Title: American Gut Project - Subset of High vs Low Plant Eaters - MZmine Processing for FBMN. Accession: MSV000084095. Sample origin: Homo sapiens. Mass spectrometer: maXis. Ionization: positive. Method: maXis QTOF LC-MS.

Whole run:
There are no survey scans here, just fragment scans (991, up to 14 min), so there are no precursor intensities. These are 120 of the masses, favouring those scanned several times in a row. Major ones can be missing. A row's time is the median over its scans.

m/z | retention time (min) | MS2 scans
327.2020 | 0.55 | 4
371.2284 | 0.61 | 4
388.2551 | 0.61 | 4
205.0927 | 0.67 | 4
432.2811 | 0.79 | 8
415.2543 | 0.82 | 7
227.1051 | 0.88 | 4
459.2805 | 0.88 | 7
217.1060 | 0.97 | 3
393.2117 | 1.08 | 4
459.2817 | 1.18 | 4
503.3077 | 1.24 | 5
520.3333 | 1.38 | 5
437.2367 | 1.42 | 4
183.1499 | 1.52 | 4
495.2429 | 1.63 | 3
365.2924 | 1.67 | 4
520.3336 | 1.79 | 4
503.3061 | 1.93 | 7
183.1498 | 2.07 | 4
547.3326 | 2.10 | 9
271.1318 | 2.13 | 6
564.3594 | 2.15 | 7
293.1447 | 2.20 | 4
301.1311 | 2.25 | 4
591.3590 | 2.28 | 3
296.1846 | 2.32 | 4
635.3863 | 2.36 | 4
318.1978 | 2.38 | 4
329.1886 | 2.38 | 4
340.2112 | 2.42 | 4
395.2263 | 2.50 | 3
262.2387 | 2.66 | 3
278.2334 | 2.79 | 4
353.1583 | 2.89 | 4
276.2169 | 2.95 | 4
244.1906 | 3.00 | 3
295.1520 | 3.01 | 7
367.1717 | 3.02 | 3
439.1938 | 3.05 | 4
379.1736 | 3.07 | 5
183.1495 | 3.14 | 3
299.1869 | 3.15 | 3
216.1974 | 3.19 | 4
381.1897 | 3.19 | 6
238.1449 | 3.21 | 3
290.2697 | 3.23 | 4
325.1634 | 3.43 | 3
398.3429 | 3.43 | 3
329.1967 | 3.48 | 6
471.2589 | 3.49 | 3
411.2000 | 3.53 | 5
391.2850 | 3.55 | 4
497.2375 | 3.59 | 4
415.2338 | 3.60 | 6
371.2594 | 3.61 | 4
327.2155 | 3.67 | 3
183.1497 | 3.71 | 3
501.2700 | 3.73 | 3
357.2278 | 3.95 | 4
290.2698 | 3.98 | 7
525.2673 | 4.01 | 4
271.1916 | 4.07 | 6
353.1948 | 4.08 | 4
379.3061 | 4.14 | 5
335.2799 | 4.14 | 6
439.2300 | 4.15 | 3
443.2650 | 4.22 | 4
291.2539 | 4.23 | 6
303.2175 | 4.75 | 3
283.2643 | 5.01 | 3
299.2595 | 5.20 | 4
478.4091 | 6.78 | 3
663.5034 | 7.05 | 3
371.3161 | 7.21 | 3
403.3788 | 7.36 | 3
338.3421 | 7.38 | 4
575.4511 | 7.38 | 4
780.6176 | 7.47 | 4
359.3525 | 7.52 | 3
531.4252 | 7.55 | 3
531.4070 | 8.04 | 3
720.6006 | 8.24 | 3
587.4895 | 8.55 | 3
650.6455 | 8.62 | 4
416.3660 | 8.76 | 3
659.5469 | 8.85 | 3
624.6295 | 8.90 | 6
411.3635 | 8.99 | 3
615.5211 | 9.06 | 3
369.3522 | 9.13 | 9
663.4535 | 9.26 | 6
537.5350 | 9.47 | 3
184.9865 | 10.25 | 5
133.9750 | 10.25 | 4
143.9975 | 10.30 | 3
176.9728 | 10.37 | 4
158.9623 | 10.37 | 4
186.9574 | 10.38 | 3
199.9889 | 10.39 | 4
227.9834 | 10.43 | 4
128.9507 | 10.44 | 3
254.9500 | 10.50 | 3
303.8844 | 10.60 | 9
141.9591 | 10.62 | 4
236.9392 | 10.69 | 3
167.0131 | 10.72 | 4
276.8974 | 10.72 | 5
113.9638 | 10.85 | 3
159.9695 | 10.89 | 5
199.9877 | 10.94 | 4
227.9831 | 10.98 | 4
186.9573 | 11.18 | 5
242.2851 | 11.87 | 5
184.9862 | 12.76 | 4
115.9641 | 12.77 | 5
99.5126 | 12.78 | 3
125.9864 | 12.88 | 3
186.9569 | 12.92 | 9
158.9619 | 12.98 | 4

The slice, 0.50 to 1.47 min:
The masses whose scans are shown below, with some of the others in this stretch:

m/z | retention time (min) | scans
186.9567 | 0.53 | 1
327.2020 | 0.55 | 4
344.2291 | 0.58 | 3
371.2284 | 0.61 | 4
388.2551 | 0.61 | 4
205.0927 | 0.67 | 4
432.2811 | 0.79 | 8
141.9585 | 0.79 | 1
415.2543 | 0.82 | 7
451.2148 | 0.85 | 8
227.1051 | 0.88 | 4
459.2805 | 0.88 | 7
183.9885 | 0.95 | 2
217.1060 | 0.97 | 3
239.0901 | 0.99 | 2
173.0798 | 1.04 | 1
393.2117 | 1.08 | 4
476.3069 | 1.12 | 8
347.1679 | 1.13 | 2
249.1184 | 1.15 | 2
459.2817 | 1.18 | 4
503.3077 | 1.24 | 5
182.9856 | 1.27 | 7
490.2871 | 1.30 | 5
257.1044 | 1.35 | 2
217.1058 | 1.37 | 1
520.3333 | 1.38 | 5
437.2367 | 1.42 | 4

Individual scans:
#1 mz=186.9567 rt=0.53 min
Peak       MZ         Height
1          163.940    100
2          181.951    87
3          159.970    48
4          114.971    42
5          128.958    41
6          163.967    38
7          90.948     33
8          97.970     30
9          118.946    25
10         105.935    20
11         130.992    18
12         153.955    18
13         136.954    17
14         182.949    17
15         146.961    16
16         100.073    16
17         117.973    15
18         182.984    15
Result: Likely inorganic or metal-containing ion. Estimated probability 0.80.

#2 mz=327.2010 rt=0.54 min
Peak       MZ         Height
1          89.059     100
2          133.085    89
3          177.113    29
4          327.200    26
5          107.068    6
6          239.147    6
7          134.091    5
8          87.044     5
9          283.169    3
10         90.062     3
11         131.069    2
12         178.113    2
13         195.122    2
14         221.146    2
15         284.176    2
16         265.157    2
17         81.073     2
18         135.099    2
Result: [M+H]+ of C14H30O8: heptaethylene glycol, OCCOCCOCCOCCOCCOCCOCCO, or an isomer much like it. Estimated probability 0.98. Likely class: Organooxygen compounds.
Candidates for C14H30O8 [M+H]+, with the chance of each: 0.49 heptaethylene glycol, OCCOCCOCCOCCOCCOCCOCCO | 0.51 not listed
Annotated peaks: 87.044 = C4H7O2+ | 89.059 = C4H9O2+ | 133.085 = C6H13O3+ | 177.113 = C8H17O4+ | 239.147 = C10H23O6+ loss of C4H8O2 | 327.200 = C14H31O8+ precursor

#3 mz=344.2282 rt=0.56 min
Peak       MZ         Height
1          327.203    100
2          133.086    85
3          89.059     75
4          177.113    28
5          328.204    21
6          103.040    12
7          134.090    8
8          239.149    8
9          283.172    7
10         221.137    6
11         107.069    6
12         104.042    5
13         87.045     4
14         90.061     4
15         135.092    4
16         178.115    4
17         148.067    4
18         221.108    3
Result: Elutes with scan 2, and together they fit one molecule, C14H30O8, as [M+H]+ there and [M+NH4]+ here. [M+NH4]+ of C14H30O8: heptaethylene glycol, OCCOCCOCCOCCOCCOCCOCCO, or an isomer much like it. Estimated probability 0.95.
Candidates for C14H30O8 [M+NH4]+, with the chance of each: 0.47 heptaethylene glycol, OCCOCCOCCOCCOCCOCCOCCO | 0.53 not listed
Annotated peaks: 89.059 = C4H9O2+ | 103.040 = C4H7O3+ | 107.069 = C4H11O3+ | 133.086 = C6H13O3+ | 177.113 = C8H17O4+ | 239.149 = C10H23O6+ | 327.203 = C14H31O8+ loss of NH3

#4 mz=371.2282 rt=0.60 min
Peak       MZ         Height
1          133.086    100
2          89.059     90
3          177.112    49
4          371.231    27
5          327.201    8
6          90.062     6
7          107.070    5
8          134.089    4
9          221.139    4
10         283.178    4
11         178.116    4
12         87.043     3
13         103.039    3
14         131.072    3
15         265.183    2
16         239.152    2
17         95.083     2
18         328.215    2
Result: Ion formula C16H35O9+; adduct and structure open. Estimated probability 0.99. Likely class: Organooxygen compounds.
Annotated peaks: 89.059 = C4H9O2+ | 107.070 = C4H11O3+ | 133.086 = C6H13O3+ | 177.112 = C8H17O4+ | 221.139 = C10H21O5+ | 327.201 = C14H31O8+ loss of C2H4O | 371.231 = C16H35O9+ precursor

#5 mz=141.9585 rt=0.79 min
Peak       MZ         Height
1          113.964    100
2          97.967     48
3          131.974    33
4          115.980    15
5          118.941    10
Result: Likely inorganic or metal-containing ion. Estimated probability 0.80.

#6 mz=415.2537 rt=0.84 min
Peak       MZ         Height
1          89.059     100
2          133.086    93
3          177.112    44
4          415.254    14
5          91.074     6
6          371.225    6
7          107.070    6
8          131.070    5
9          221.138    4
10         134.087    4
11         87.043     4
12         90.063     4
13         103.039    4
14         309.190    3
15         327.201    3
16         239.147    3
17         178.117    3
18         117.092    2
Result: Ion formula C18H39O10+; adduct and structure open. May be an in-source fragment. Estimated probability 0.99.
Annotated peaks: 89.059 = C4H9O2+ | 107.070 = C4H11O3+ | 131.070 = C6H11O3+ | 133.086 = C6H13O3+ | 177.112 = C8H17O4+ | 221.138 = C10H21O5+ | 371.225 = C16H35O9+ loss of C2H4O | 415.254 = C18H39O10+ precursor

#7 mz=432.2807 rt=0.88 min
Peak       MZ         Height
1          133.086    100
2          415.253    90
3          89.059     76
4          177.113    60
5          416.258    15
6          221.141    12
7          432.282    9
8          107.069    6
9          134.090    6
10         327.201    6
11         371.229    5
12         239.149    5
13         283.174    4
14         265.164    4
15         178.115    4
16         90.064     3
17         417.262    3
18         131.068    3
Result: [M+NH4]+ of C18H38O10, probably Nonaethylene glycol, OCCOCCOCCOCCOCCOCCOCCOCCOCCO. Estimated probability 0.86.
Candidates for C18H38O10 [M+NH4]+, with the chance of each: 0.86 Nonaethylene glycol, OCCOCCOCCOCCOCCOCCOCCOCCOCCO | 0.14 not listed
Annotated peaks: 89.059 = C4H9O2+ from *CCOCCO | 107.069 = C4H11O3+ from *OCCOCCO | 133.086 = C6H13O3+ from *CCOCCOCCO | 177.113 = C8H17O4+ from *CCOCCOCCOCCO | 221.141 = C13H19NO2+• | 239.149 = C10H23O6+ from *OCCOCCOCCOCCOCCO | 327.201 = C14H31O8+ from *OCCOCCOCCOCCOCCOCCOCCO | 371.229 = C16H35O9+ from *OCCOCCOCCOCCOCCOCCOCCOCCO | 415.253 = C18H39O10+ loss of NH3 | 432.282 = C18H42NO10+ precursor

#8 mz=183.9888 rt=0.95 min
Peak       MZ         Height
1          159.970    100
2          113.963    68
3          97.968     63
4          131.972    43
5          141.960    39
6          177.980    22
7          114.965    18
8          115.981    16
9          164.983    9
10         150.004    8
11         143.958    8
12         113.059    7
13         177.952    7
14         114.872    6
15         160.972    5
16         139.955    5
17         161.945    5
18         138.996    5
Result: Likely inorganic or metal-containing ion. Estimated probability 0.80.

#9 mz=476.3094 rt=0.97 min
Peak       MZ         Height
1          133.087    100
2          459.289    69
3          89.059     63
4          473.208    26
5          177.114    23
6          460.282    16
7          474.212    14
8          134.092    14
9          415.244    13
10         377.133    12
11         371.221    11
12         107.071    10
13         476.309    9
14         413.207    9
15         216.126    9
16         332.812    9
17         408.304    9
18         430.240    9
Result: Tentative composition C20H46NO11+. This scan alone may not settle the call.

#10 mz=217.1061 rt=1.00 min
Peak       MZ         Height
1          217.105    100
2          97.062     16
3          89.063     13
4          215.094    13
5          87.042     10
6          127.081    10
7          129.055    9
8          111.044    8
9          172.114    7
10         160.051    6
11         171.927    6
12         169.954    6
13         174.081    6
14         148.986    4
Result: Tentative composition C9H14N4NaO+. This scan alone may not settle the call.

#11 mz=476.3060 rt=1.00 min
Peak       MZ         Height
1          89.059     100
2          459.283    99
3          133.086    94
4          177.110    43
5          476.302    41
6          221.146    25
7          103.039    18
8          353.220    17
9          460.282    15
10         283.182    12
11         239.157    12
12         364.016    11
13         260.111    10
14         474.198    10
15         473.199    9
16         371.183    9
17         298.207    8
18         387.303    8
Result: [M+NH4]+ of C20H42O11, probably decaethylene glycol, OCCOCCOCCOCCOCCOCCOCCOCCOCCOCCO.

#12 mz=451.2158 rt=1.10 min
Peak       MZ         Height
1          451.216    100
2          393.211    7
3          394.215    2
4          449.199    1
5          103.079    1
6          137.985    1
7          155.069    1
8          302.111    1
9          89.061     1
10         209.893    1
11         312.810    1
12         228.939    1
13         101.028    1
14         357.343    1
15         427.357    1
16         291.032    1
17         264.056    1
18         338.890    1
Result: Tentative composition C25H31N4O2S+.

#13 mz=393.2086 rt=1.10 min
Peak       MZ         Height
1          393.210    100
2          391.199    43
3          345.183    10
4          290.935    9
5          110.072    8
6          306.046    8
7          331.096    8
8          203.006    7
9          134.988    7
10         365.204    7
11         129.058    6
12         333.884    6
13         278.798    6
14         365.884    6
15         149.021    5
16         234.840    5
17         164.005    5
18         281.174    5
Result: Tentative composition C16H34NaO9+. Another ion of the same compound would help confirm this.

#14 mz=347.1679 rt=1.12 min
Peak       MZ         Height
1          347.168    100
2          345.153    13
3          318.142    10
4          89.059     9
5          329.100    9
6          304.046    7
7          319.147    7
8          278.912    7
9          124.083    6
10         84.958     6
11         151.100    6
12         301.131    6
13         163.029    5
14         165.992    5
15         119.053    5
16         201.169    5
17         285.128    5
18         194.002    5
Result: Small ions: 89.059 C4H9O2+. Commonly read as 89.059 (polyethylene glycol unit), though other structures fit. No confident formula. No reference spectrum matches.

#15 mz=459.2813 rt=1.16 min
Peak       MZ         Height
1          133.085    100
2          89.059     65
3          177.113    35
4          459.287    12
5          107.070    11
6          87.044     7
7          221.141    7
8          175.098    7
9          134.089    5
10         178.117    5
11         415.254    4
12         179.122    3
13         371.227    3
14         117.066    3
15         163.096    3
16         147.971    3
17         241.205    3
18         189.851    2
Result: Appears at about the same time as scan 11, and the two masses fit one molecule, C20H42O11, as [M+NH4]+ there and [M+H]+ here. [M+H]+ of C20H42O11, probably decaethylene glycol, OCCOCCOCCOCCOCCOCCOCCOCCOCCOCCO. Estimated probability 0.87.
Candidates for C20H42O11 [M+H]+, with the chance of each: 0.87 decaethylene glycol, OCCOCCOCCOCCOCCOCCOCCOCCOCCOCCO | 0.13 not listed
Annotated peaks: 87.044 = C4H7O2+ | 89.059 = C4H9O2+ from *CCOCCO | 107.070 = C4H11O3+ from *OCCOCCO | 133.085 = C6H13O3+ from *CCOCCOCCO

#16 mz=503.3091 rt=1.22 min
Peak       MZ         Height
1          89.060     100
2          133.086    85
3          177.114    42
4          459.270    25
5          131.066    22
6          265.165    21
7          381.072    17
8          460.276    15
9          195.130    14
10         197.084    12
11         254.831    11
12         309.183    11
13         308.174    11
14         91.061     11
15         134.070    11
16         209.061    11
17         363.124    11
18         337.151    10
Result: Tentative composition C22H47O12+. This scan alone may not settle the call.

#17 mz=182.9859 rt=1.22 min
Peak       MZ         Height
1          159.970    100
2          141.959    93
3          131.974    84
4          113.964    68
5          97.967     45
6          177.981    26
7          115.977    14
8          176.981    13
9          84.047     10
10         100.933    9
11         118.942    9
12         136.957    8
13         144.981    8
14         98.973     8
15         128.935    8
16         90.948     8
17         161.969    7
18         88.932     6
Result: Likely inorganic or metal-containing ion. Estimated probability 0.80.

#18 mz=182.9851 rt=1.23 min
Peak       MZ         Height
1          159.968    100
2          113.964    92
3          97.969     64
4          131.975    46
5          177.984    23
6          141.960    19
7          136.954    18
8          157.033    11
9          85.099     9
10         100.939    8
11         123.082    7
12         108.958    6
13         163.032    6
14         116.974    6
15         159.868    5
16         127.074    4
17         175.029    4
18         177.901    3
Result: Likely inorganic or metal-containing ion. Estimated probability 0.80.

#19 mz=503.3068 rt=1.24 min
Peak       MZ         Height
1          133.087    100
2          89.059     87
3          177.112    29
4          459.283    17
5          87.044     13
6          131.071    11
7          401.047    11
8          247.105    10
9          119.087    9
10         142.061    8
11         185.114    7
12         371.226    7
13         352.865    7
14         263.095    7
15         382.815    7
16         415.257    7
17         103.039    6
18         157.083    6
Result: Ion formula C22H47O12+; adduct and structure open.

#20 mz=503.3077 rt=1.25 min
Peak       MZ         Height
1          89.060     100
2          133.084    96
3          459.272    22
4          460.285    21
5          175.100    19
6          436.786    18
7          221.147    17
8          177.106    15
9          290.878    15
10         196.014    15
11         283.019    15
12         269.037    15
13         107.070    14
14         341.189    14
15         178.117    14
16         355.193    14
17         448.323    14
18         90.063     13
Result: [M+H]+ of C22H46O12, probably undecaethylene glycol, OCCOCCOCCOCCOCCOCCOCCOCCOCCOCCOCCO. Some main peaks are unassigned, so the spectrum may be mixed.

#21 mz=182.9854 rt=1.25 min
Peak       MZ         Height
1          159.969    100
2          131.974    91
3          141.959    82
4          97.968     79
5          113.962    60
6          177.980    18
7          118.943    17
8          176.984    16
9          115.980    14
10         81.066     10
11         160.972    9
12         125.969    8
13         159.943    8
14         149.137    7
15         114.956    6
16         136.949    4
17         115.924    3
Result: Likely inorganic or metal-containing ion. Estimated probability 0.80.

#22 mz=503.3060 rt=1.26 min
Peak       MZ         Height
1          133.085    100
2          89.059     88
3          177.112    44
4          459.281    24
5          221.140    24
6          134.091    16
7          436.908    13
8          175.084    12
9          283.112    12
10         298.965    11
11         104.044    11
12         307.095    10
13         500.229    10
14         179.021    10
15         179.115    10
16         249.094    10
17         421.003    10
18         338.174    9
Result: [M+H]+ of C22H46O12, probably undecaethylene glycol, OCCOCCOCCOCCOCCOCCOCCOCCOCCOCCOCCO. Estimated probability 0.85. Likely class: Organooxygen compounds.
Candidates for C22H46O12 [M+H]+, with the chance of each: 0.85 undecaethylene glycol, OCCOCCOCCOCCOCCOCCOCCOCCOCCOCCOCCO | 0.15 not listed
Annotated peaks: 89.059 = C4H9O2+ from *CCOCCO | 133.085 = C6H13O3+ from *CCOCCOCCO | 177.112 = C8H17O4+ from *CCOCCOCCOCCO | 459.281 = C20H43O11+ loss of C2H4O

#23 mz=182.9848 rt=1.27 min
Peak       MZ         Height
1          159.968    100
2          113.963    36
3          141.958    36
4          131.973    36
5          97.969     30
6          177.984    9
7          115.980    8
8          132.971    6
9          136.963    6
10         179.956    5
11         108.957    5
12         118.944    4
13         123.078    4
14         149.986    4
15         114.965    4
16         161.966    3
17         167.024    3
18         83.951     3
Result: Likely inorganic or metal-containing ion. Estimated probability 0.80.

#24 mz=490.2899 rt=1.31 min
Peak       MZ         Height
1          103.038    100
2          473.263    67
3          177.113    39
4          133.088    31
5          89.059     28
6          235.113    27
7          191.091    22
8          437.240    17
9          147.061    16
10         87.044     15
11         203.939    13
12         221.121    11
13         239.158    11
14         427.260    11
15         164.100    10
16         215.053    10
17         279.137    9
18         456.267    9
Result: Losses from the precursor: NH3 to 473.263. Small ions: 103.038 C4H7O3+, 89.059 C4H9O2+, 87.044 C4H7O2+. Commonly read as 89.059 (polyethylene glycol unit), though other structures fit. No confident formula. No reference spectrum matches.

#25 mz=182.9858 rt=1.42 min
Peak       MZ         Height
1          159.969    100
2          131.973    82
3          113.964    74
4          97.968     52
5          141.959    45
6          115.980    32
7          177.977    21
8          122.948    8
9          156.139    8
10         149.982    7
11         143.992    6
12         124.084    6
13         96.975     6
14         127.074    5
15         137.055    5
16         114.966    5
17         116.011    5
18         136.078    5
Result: Likely inorganic or metal-containing ion. Estimated probability 0.80.

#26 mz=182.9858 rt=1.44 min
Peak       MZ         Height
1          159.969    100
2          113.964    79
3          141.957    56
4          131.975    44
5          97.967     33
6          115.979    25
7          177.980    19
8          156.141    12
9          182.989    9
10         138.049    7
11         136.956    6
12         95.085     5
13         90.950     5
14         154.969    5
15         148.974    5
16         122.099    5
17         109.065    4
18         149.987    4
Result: Likely inorganic or metal-containing ion. Estimated probability 0.80.

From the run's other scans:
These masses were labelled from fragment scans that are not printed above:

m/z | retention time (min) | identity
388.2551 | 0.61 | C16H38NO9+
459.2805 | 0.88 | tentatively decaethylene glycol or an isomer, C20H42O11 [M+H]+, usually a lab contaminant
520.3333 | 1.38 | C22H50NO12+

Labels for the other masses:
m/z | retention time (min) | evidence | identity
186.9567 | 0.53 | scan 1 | probably an inorganic or metal-containing ion
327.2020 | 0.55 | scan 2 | heptaethylene glycol or an isomer, C14H30O8 [M+H]+, usually a lab contaminant
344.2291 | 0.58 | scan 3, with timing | probably [M+NH4]+ of the molecule that gives 327.2020 (heptaethylene glycol or an isomer), usually a lab contaminant
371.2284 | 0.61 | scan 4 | C16H35O9+, in a PEG-type series, so probably a contaminant
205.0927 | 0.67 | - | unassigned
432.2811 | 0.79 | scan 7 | likely Nonaethylene glycol, C18H38O10 [M+NH4]+, usually a lab contaminant
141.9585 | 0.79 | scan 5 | probably an inorganic or metal-containing ion
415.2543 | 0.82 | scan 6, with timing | probably [M+H]+ of the molecule that gives 432.2811 (likely Nonaethylene glycol), usually a lab contaminant
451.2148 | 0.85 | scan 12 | tentatively C25H31N4O2S+
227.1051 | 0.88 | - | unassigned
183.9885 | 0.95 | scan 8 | probably an inorganic or metal-containing ion
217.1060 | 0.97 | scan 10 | tentatively C9H14N4NaO+
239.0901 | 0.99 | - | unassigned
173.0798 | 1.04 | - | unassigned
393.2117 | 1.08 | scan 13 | tentatively C16H34NaO9+
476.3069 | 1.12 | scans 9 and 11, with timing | probably [M+NH4]+ of the molecule that gives 459.2817 (likely decaethylene glycol), usually a lab contaminant
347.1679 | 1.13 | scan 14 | unassigned
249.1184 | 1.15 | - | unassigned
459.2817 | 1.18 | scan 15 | likely decaethylene glycol, C20H42O11 [M+H]+, usually a lab contaminant
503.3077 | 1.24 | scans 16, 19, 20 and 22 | likely undecaethylene glycol, C22H46O12 [M+H]+ (the spectrum may be mixed), usually a lab contaminant
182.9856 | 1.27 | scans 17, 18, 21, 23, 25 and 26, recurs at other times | probably an inorganic or metal-containing ion (perhaps background, or a peak's tail)
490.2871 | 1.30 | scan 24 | unassigned
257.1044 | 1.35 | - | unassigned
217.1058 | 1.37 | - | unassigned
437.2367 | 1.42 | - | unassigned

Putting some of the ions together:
- At 0.55 min, 2 masses probably come from one molecule, heptaethylene glycol or an isomer (C14H30O8), usually a lab contaminant: 327.2020 [M+H]+ and 344.2291 [M+NH4]+.
- At 0.79 min, 2 masses probably come from one molecule, likely Nonaethylene glycol (C18H38O10), usually a lab contaminant: 432.2811 [M+NH4]+ and 415.2543 [M+H]+.
- At 1.18 min, 2 masses probably come from one molecule, likely decaethylene glycol (C20H42O11), usually a lab contaminant: 459.2817 [M+H]+ and 476.3069 [M+NH4]+.